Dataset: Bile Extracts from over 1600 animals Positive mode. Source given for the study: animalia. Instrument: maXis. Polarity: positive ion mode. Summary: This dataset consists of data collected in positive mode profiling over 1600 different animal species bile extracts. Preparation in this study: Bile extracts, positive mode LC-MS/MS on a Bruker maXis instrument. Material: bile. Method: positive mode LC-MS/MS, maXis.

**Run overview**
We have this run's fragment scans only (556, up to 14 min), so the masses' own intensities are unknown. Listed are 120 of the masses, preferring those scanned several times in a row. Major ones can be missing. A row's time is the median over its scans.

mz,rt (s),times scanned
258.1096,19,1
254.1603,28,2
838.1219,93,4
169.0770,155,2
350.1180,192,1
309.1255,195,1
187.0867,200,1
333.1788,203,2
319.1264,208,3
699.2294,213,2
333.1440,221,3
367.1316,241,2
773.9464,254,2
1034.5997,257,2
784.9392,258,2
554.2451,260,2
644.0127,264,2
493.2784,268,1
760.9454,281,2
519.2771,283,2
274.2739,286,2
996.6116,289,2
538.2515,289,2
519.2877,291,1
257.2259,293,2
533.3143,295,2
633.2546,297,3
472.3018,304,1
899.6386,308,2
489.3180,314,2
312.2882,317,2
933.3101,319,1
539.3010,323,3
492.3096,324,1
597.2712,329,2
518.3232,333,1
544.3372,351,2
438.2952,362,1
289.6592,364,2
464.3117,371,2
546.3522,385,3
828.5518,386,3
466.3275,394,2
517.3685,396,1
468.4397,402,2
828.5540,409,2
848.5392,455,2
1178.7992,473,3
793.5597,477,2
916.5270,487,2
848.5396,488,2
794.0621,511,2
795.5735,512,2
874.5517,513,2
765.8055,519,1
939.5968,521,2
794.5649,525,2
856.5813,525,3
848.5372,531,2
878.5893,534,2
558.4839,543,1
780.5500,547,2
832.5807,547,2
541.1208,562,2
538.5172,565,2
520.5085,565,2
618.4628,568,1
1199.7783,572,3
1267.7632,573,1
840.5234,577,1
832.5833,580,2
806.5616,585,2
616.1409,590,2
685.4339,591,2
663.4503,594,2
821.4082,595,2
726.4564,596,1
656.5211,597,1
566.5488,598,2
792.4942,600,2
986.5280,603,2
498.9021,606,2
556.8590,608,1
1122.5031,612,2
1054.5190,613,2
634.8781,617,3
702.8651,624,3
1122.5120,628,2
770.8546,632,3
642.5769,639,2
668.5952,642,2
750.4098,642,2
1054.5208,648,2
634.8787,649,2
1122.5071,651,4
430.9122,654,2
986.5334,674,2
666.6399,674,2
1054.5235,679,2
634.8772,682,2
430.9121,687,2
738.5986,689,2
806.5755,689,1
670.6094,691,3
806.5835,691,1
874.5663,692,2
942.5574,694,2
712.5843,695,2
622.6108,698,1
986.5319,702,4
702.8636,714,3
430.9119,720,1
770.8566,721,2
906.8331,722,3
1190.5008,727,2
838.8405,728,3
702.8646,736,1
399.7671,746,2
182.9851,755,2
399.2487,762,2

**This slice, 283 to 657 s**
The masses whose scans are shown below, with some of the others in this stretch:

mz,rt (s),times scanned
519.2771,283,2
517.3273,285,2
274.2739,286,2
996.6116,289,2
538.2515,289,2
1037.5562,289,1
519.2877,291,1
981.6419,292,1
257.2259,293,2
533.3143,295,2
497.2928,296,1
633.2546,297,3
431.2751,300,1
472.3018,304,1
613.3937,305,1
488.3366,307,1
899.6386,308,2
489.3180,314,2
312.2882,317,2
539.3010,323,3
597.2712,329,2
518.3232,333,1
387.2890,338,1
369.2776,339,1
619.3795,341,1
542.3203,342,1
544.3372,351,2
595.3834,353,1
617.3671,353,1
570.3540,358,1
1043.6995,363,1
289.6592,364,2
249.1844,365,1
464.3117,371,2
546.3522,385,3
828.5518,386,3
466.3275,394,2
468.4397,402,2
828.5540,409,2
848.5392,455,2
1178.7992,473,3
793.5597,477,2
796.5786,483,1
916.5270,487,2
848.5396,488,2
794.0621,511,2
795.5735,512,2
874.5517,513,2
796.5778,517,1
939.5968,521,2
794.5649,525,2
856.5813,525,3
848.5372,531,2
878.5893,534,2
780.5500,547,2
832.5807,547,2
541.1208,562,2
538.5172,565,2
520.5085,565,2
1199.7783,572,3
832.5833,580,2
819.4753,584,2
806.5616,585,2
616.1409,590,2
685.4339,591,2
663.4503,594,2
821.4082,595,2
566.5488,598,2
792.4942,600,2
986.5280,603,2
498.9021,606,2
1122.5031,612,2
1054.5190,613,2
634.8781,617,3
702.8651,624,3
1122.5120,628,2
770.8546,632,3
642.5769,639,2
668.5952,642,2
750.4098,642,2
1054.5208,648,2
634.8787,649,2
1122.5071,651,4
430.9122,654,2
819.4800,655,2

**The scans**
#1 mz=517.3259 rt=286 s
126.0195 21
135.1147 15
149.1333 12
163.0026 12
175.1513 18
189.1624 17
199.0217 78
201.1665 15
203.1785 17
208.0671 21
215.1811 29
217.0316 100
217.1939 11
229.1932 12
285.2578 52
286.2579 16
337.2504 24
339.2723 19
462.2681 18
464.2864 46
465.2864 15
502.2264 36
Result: [M+NH4]+ of C26H45NO6S; a weak lead is Taurochenodeoxycholic acid, CC(CCC(=O)NCCS(=O)(=O)O)C1CCC2C3C(O)CC4CC(O)CCC4(C)C3CCC12C or something close to it. A better scan would help confirm this.
Peak assignments:
- 135.1147 C10H15+
- 175.1513 C10H23S+
- 189.1624 C14H21+
- 201.1665 C12H25S+
- 203.1785 C15H23+
- 215.1811 C13H27S+
- 217.0316 C12H9O2S+
- 217.1939 C16H25+
- 229.1932 C17H25+
- 339.2723 C21H39OS+

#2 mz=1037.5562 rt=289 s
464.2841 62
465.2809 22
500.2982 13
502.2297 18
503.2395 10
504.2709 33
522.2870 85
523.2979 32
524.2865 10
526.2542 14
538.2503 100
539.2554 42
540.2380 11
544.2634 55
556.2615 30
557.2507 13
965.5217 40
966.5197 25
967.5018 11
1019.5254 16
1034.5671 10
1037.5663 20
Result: Comes out with scan 1, and together they fit one molecule, C26H45NO6S, as [M+NH4]+ there and [2M+K]+ here. That would make the ion C52H90KN2O12S2+.

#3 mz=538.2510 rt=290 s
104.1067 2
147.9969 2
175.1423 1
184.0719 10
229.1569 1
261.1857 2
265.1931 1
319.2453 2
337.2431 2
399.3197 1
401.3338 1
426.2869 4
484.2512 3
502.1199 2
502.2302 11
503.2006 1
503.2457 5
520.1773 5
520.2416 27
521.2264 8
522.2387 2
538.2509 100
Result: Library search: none. Formula: undetermined. Mass differences fit NH3 to 521.2264, H2O to 520.2416, 2 H2O to 502.2302. Low-mass fragments fit 104.1067 C5H14NO+.

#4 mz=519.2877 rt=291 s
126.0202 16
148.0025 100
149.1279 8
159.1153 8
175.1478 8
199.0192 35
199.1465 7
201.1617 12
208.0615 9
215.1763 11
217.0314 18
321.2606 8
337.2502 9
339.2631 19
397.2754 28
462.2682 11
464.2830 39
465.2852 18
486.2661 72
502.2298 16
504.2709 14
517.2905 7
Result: Ion formula probably C27H44NaO8+. A better scan would help confirm this. Much of the strong signal is not assigned to this ion.

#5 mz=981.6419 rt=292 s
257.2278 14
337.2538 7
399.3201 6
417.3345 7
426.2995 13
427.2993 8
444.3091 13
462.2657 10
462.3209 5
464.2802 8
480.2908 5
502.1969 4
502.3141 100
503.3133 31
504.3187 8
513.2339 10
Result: Ion formula probably C54H90N2NaO12+. Class: Steroids and steroid derivatives.
Peak assignments:
- 462.3209 C27H44NO5+

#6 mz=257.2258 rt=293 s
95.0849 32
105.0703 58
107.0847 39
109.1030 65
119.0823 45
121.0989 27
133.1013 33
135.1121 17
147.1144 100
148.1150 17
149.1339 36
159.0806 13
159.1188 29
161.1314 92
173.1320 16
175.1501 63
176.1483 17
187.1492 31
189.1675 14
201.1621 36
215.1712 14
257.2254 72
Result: Ion formula C19H29+; adduct and structure open.
Chance of each structure:
- Androstenol, CC12C=CCC1C1CCC3CC(O)CCC3(C)C1CC2 as [M+H-H2O]+: 7%
- Androstane-3,17-diol, CC12CCC3C(CCC4CC(O)CCC43C)C1CCC2O as [M+H-2H2O]+: 4%
- something else: 89%
Peak assignments:
- 95.0849 C7H11+
- 105.0703 C8H9+
- 107.0847 C8H11+
- 121.0989 C9H13+
- 133.1013 C10H13+
- 147.1144 C11H15+
- 161.1314 C12H17+ loss of C7H12
- 173.1320 C13H17+ loss of C6H12
- 201.1621 C15H21+ loss of C4H8
- 257.2254 precursor

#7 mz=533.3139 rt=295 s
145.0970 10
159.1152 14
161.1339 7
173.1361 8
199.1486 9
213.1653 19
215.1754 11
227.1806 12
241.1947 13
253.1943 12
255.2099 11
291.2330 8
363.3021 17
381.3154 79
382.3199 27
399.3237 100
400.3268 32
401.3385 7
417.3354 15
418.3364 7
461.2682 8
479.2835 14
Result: [M+H]+ of C27H48O8S; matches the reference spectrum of CC(CCCC(C)(O)COS(=O)(=O)O)C1CCC2C3C(O)CC4CC(O)CCC4(C)C3CC(O)C12C.
Peak assignments:
- 159.1152 C12H15+
- 161.1339 C9H21S+
- 173.1361 C10H21S+
- 213.1653 C13H25S+
- 227.1806 C14H27S+
- 253.1943 C19H25+
- 255.2099 C19H27+
- 381.3154 C24H45OS+
- 399.3237 C24H47O2S+
- 417.3354 C24H49O3S+
- 461.2682 C27H41O4S+
- 479.2835 C27H43O5S+ loss of 3 H2O

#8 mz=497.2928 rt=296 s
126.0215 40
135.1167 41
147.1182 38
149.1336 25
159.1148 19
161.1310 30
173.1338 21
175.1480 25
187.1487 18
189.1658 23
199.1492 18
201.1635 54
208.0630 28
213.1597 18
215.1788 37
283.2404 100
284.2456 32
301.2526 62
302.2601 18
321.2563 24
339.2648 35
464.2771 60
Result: Ion formula probably C27H45O6S+.
Peak assignments:
- 135.1167 C10H15+
- 147.1182 C8H19S+
- 159.1148 C12H15+
- 161.1310 C12H17+
- 173.1338 C10H21S+
- 175.1480 C13H19+
- 189.1658 C11H25S+
- 199.1492 C12H23S+
- 201.1635 C15H21+
- 215.1788 C16H23+
- 283.2404 C21H31+
- 339.2648 C24H35O+

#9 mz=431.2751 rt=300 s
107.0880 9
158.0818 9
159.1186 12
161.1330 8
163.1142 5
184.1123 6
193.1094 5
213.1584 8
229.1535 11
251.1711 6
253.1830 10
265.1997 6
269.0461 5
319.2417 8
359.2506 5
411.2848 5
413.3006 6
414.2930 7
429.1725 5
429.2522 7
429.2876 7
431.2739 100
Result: Ion formula probably C24H40NaO5+. A better scan would help confirm this.

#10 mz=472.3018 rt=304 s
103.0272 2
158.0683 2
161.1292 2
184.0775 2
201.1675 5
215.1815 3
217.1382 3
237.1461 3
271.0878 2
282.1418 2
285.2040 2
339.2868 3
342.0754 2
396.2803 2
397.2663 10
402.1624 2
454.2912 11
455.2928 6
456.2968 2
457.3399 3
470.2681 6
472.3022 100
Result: [M+Na]+ of C26H43NO5; a weak lead is glycodeoxycholic acid, CC(CCC(=O)NCC(=O)O)C1CCC2C3CCC4CC(O)CCC4(C)C3CC(O)C12C or something close to it.
Chance of each structure for C26H43NO5 [M+Na]+:
- glycodeoxycholic acid, CC(CCC(=O)NCC(=O)O)C1CCC2C3CCC4CC(O)CCC4(C)C3CC(O)C12C: 28%
- Glycohyodeoxycholic acid, CC(CCC(=O)NCC(=O)O)C1CCC2C3CC(O)C4CC(O)CCC4(C)C3CCC12C: 4%
- something else: 68%
Peak assignments:
- 397.2663 C24H38NaO3+ loss of C2H5NO2
- 454.2912 C26H41NNaO4+ loss of H2O
- 472.3022 precursor

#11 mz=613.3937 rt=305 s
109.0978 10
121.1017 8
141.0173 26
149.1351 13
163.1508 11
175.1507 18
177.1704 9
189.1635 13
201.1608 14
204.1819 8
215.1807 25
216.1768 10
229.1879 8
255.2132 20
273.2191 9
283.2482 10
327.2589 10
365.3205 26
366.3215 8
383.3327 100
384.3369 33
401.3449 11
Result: Ion formula C33H57O10+; adduct and structure open. A better scan would help confirm this.

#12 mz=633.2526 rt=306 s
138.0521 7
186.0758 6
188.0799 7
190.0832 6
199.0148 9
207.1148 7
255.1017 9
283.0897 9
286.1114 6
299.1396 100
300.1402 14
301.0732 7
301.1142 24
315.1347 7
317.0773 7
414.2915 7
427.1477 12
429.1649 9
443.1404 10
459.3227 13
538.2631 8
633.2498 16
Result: Ion formula probably C33H37N4O9+. This spectrum alone may not be enough to confirm it.
Peak assignments:
- 186.0758 C8H12NO4+
- 188.0799 C10H10N3O+
- 207.1148 C16H15+
- 255.1017 C16H15O3+
- 283.0897 C12H15N2O6+
- 286.1114 C9H20NO9+
- 443.1404 C22H23N2O8+
- 633.2498 precursor

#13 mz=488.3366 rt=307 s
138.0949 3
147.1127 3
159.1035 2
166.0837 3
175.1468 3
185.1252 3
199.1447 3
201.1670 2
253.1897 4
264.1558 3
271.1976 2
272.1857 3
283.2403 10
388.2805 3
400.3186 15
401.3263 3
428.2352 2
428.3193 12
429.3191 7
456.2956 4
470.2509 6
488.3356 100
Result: Ion formula probably C29H46NO5+.
Peak assignments:
- 166.0837 C9H12NO2+
- 175.1468 C13H19+
- 264.1558 C15H22NO3+
- 272.1857 C14H26NO4+
- 283.2403 C21H31+
- 388.2805 C24H38NO3+
- 400.3186 C26H42NO2+ loss of C3H4O3
- 488.3356 precursor

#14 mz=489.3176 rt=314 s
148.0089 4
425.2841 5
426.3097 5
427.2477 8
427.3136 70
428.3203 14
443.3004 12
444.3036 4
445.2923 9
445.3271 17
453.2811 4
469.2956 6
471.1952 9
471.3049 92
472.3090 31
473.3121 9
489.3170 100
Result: Likely formula C27H46O6 ([M+Na]+, ion C27H46NaO6+).
Chance of each structure for C27H46O6 [M+Na]+:
- CC(CCC(O)C(C)C(=O)O)C1CCC2C3C(O)CC4CC(O)CCC4(C)C3CC(O)C12C: 7%
- CC(CCCC(C)(O)C(=O)O)C1CCC2C3C(O)CC4CC(O)CCC4(C)C3CC(O)C12C: 5%
- something else: 88%
Peak assignments:
- 427.3136 C26H44NaO3+ loss of CH2O3
- 445.3271 C26H46NaO4+ loss of CO2
- 471.3049 C27H44NaO5+ loss of H2O
- 489.3170 precursor

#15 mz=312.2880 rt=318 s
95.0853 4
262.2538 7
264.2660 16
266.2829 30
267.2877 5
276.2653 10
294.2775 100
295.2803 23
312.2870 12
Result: Ion formula C19H38NO2+; adduct and structure open.
Peak assignments:
- 95.0853 C7H11+
- 262.2538 C18H32N+
- 264.2660 C18H34N+ loss of CH4O2
- 266.2829 C18H36N+ loss of CH2O2
- 276.2653 C19H34N+ loss of 2 H2O
- 294.2775 C19H36NO+ loss of H2O
- 312.2870 precursor

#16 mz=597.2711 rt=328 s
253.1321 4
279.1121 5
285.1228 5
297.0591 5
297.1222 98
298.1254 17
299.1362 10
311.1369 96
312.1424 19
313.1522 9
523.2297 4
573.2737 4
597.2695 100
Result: Likely formula C34H36N4O6 ([M+H]+, ion C34H37N4O6+).
Chance of each structure for C34H36N4O6 [M+H]+:
- C=CC1=C(C)C(C=c2[nH]c(=Cc3[nH]c(C=C4NC(=O)C(C)=C4C=C)c(C)c3CCC(=O)O)c(CCC(=O)OC)c2C)=NC1=O (in silico): 5%
- C=CC1=C(C)C(C=c2[nH]c(=Cc3[nH]c(C=C4NC(=O)C(C)=C4C=C)c(C)c3CCC(=O)OC)c(CCC(=O)O)c2C)=NC1=O (in silico): 5%
- something else: 90%
Peak assignments:
- 253.1321 C16H17N2O+
- 279.1121 C17H15N2O2+
- 285.1228 C16H17N2O3+
- 297.0591 C14H9N4O4+
- 297.1222 C17H17N2O3+
- 299.1362 C17H19N2O3+
- 311.1369 C18H19N2O3+
- 313.1522 C18H21N2O3+
- 523.2297 C31H31N4O4+ loss of C3H6O2
- 597.2695 precursor

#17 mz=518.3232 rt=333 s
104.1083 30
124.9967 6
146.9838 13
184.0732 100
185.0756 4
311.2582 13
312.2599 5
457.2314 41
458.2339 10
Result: Likely the lipid LPC 18:3 (C26H48NO7P, [M+H]+).
Peak assignments:
- 146.9838 C4H4O4P+
- 311.2582 C19H35O3+

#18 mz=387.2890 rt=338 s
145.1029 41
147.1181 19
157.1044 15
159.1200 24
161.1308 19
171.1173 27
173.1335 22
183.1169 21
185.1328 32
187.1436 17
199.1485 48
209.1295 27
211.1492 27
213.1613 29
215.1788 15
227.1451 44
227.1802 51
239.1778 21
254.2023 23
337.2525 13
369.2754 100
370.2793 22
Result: Ion formula C25H39O3+; adduct and structure open.
Peak assignments:
- 161.1308 C12H17+
- 171.1173 C13H15+
- 183.1169 C14H15+
- 185.1328 C14H17+
- 199.1485 C15H19+
- 209.1295 C16H17+
- 213.1613 C16H21+
- 215.1788 C16H23+
- 227.1802 C17H23+
- 239.1778 C18H23+
- 337.2525 C24H33O+
- 369.2754 C25H37O2+ loss of H2O

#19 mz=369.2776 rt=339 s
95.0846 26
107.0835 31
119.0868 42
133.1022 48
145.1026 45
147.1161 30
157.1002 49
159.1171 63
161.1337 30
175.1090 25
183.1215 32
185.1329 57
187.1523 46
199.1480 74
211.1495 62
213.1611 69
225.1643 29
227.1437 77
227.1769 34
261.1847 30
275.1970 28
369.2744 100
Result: Ion formula C25H37O2+; adduct and structure open.
Peak assignments:
- 95.0846 C7H11+
- 107.0835 C8H11+
- 147.1161 C11H15+
- 157.1002 C12H13+
- 159.1171 C12H15+
- 185.1329 C14H17+
- 199.1480 C15H19+
- 213.1611 C16H21+
- 225.1643 C17H21+
- 227.1437 C16H19O+
- 227.1769 C17H23+
- 261.1847 C17H25O2+
- 275.1970 C18H27O2+ loss of C7H10
- 369.2744 precursor

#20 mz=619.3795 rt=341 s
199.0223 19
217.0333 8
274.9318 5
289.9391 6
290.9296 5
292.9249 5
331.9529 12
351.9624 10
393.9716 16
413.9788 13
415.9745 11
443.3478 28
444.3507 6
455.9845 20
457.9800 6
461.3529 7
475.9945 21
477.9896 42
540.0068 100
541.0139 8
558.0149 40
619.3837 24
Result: Ion formula probably C35H55O9+. A better scan would help confirm this. Much of the strong signal is not assigned to this ion.

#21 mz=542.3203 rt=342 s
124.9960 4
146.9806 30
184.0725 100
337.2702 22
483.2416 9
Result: Ion formula probably C26H50NNaO7P+. Class: Glycerophospholipids.
Peak assignments:
- 146.9806 C2H5NaO4P+
- 483.2416 C23H41NaO7P+ loss of C3H9N

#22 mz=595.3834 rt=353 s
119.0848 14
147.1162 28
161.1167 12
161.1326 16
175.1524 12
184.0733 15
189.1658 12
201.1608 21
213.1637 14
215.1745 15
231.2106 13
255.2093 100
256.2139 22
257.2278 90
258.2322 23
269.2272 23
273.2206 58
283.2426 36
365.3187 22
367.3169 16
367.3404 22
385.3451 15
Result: Ion formula probably C33H55O9+.
Peak assignments:
- 119.0848 C9H11+
- 147.1162 C11H15+
- 161.1167 C8H17O3+
- 161.1326 C12H17+
- 201.1608 C15H21+
- 213.1637 C16H21+
- 231.2106 C17H27+
- 255.2093 C19H27+
- 269.2272 C20H29+
- 273.2206 C19H29O+
- 283.2426 C21H31+
- 365.3187 C27H41+
- 367.3169 C23H43O3+
- 385.3451 C27H45O+

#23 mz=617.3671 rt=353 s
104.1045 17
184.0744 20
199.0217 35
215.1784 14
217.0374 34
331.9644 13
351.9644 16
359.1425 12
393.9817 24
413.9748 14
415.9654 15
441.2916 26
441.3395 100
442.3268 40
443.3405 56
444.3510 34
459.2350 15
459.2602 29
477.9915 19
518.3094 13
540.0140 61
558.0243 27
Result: Ion formula probably C33H54NaO9+. A better scan would help confirm this.

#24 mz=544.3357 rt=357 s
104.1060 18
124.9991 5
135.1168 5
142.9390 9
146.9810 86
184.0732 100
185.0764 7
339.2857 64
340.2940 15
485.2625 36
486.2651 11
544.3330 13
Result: Ion formula C26H52NNaO7P+; adduct and structure open. Class: Glycerophospholipids.
Peak assignments:
- 104.1060 C5H14NO+
- 135.1168 C10H15+
- 146.9810 C2H5NaO4P+
- 485.2625 C23H43NaO7P+ loss of C3H9N
- 544.3330 precursor

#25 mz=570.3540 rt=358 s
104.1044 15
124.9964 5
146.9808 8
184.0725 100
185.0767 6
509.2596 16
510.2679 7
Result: Likely the lipid LPC 22:5 (C30H52NO7P, [M+H]+).
Peak assignments:
- 184.0725 C5H15NO4P+

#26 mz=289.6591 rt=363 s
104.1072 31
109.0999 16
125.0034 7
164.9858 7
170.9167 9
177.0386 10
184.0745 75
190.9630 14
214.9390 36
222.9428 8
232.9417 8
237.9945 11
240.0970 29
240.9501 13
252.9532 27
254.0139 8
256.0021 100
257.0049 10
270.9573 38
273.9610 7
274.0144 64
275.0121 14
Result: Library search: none. Formula: undetermined.

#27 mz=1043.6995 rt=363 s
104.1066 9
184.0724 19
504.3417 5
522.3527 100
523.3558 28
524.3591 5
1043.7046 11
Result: Ion formula C52H105N2O14P2+; adduct and structure open. Much of the strong signal is not assigned to this ion.

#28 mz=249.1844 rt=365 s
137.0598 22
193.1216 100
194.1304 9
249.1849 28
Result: Likely formula C16H24O2 ([M+H]+, ion C16H25O2+).
Chance of each structure for C16H24O2 [M+H]+:
- 3',5'-Bis(tert-butyl)-4'-hydroxyacetophenone, CC(=O)c1cc(C(C)(C)C)c(O)c(C(C)(C)C)c1: 7%
- 2-(3-methylbut-2-enyl)-4-pentylbenzene-1,3-diol, CCCCCc1ccc(O)c(CC=C(C)C)c1O: 4%
- something else: 89%
Peak assignments:
- 137.0598 C8H9O2+
- 193.1216 C12H17O2+ loss of C4H8
- 249.1849 precursor

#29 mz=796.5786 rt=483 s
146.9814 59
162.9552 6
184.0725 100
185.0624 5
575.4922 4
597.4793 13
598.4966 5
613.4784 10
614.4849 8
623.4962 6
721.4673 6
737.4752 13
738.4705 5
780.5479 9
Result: Likely formula C45H82NO8P ([M+H]+, ion C45H83NO8P+). Class: Glycerophospholipids.
Peak assignments:
- 184.0725 C5H15NO4P+
- 623.4962 C34H72O7P+
- 780.5479 C44H79NO8P+ loss of CH4

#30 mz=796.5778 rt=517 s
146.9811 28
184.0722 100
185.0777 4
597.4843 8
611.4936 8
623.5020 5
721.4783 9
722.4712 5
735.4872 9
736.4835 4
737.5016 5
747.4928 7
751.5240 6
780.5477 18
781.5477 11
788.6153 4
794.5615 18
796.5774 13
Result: Likely formula C45H82NO8P ([M+H]+, ion C45H83NO8P+). Class: Glycerophospholipids.
Peak assignments:
- 184.0722 C5H15NO4P+
- 611.4936 C33H72O7P+
- 623.5020 C34H72O7P+
- 737.5016 C42H74O8P+ loss of C3H9N
- 751.5240 C43H76O8P+ loss of C2H7N
- 780.5477 C44H79NO8P+ loss of CH4
- 796.5774 precursor

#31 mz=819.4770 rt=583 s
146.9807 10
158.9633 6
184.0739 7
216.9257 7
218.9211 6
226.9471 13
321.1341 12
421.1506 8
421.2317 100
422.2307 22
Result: Ion formula C36H78NaO14P2+; adduct and structure open. A better scan would help confirm this.

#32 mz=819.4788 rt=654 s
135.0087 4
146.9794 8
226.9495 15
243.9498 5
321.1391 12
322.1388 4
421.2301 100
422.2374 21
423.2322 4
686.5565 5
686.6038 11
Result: Ion formula probably C36H78NaO14P2+.
Peak assignments:
- 226.9495 C4H5O7P2+

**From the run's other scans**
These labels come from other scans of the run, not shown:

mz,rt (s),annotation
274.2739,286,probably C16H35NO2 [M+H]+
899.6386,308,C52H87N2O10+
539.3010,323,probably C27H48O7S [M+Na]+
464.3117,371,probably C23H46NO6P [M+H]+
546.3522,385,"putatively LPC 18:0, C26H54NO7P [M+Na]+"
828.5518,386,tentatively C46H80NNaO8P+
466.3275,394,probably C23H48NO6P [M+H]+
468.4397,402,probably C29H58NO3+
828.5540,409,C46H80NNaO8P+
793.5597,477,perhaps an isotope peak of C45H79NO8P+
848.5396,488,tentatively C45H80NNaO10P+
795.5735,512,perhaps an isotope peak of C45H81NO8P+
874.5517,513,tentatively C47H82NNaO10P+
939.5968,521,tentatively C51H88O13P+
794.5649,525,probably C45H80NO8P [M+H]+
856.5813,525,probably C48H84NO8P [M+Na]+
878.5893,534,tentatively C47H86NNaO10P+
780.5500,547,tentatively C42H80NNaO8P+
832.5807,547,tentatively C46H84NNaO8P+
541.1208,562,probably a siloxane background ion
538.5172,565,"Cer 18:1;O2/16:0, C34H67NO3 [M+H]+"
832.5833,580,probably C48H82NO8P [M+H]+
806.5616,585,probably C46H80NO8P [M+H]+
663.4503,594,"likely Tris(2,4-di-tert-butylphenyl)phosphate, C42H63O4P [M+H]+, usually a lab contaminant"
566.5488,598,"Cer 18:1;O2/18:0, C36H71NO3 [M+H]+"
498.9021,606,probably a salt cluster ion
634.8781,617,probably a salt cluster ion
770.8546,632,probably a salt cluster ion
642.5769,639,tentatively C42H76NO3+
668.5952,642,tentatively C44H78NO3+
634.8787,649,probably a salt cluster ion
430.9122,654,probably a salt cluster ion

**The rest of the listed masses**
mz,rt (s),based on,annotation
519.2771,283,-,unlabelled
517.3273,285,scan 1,"tentatively Taurochenodeoxycholic acid or an isomer, C26H45NO6S [M+NH4]+"
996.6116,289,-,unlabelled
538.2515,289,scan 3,unlabelled
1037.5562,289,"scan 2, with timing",probably [2M+K]+ of the molecule that gives 517.3273 (tentatively Taurochenodeoxycholic acid or an isomer)
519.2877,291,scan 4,tentatively C27H44NaO8+ (the spectrum may be mixed)
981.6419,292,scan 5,tentatively C54H90N2NaO12+
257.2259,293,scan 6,C19H29+
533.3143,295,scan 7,"putatively CC(CCCC(C)(O)COS(=O)(=O)O)C1CCC2C3C(O)CC4CC(O)CCC4(C)C3CC(O)C12C, C27H48O8S [M+H]+"
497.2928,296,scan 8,tentatively C27H45O6S+
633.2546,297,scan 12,tentatively C33H37N4O9+
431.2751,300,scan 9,tentatively C24H40NaO5+
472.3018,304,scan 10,"tentatively glycodeoxycholic acid or an isomer, C26H43NO5 [M+Na]+"
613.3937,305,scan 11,probably C33H57O10+
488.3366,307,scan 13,tentatively C29H46NO5+
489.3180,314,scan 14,probably C27H46O6 [M+Na]+
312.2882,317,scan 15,C19H38NO2+
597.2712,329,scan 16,probably C34H36N4O6 [M+H]+
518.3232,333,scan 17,"likely LPC 18:3, C26H48NO7P [M+H]+"
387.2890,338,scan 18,C25H39O3+
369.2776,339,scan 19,C25H37O2+
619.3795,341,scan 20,tentatively C35H55O9+ (the spectrum may be mixed)
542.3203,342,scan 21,tentatively C26H50NNaO7P+
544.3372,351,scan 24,C26H52NNaO7P+
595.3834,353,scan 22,tentatively C33H55O9+
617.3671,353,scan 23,tentatively C33H54NaO9+
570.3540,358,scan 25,"likely LPC 22:5, C30H52NO7P [M+H]+"
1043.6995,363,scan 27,probably C52H105N2O14P2+ (the spectrum may be mixed)
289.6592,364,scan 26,unlabelled
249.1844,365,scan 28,probably C16H24O2 [M+H]+
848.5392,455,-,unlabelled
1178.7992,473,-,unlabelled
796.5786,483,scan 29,probably C45H82NO8P [M+H]+
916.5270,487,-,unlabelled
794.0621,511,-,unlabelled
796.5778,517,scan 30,probably C45H82NO8P [M+H]+
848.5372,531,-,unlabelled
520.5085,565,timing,probably [M+H-H2O]+ of the molecule that gives 538.5172 (Cer 18:1;O2/16:0)
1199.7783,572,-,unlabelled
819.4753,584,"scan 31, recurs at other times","probably C36H78NaO14P2+ (perhaps background, or a peak's tail)"
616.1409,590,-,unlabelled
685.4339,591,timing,"probably [M+Na]+ of the molecule that gives 663.4503 (likely Tris(2,4-di-tert-butylphenyl)phosphate), usually a lab contaminant"
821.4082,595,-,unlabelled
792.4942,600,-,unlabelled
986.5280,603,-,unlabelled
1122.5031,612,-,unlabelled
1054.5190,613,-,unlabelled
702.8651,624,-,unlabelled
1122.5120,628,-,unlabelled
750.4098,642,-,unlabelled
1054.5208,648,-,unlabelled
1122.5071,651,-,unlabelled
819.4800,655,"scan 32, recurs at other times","tentatively C36H78NaO14P2+ (perhaps background, or a peak's tail)"

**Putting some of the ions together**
- At 285 s, 2 masses probably come from one molecule, tentatively Taurochenodeoxycholic acid or an isomer (C26H45NO6S): 517.3273 [M+NH4]+ and 1037.5562 [2M+K]+.
- At 565 s, 2 masses probably come from one molecule, Cer 18:1;O2/16:0 (C34H67NO3): 538.5172 [M+H]+ and 520.5085 [M+H-H2O]+.
- At 594 s, 2 masses probably come from one molecule, likely Tris(2,4-di-tert-butylphenyl)phosphate (C42H63O4P), usually a lab contaminant: 663.4503 [M+H]+ and 685.4339 [M+Na]+.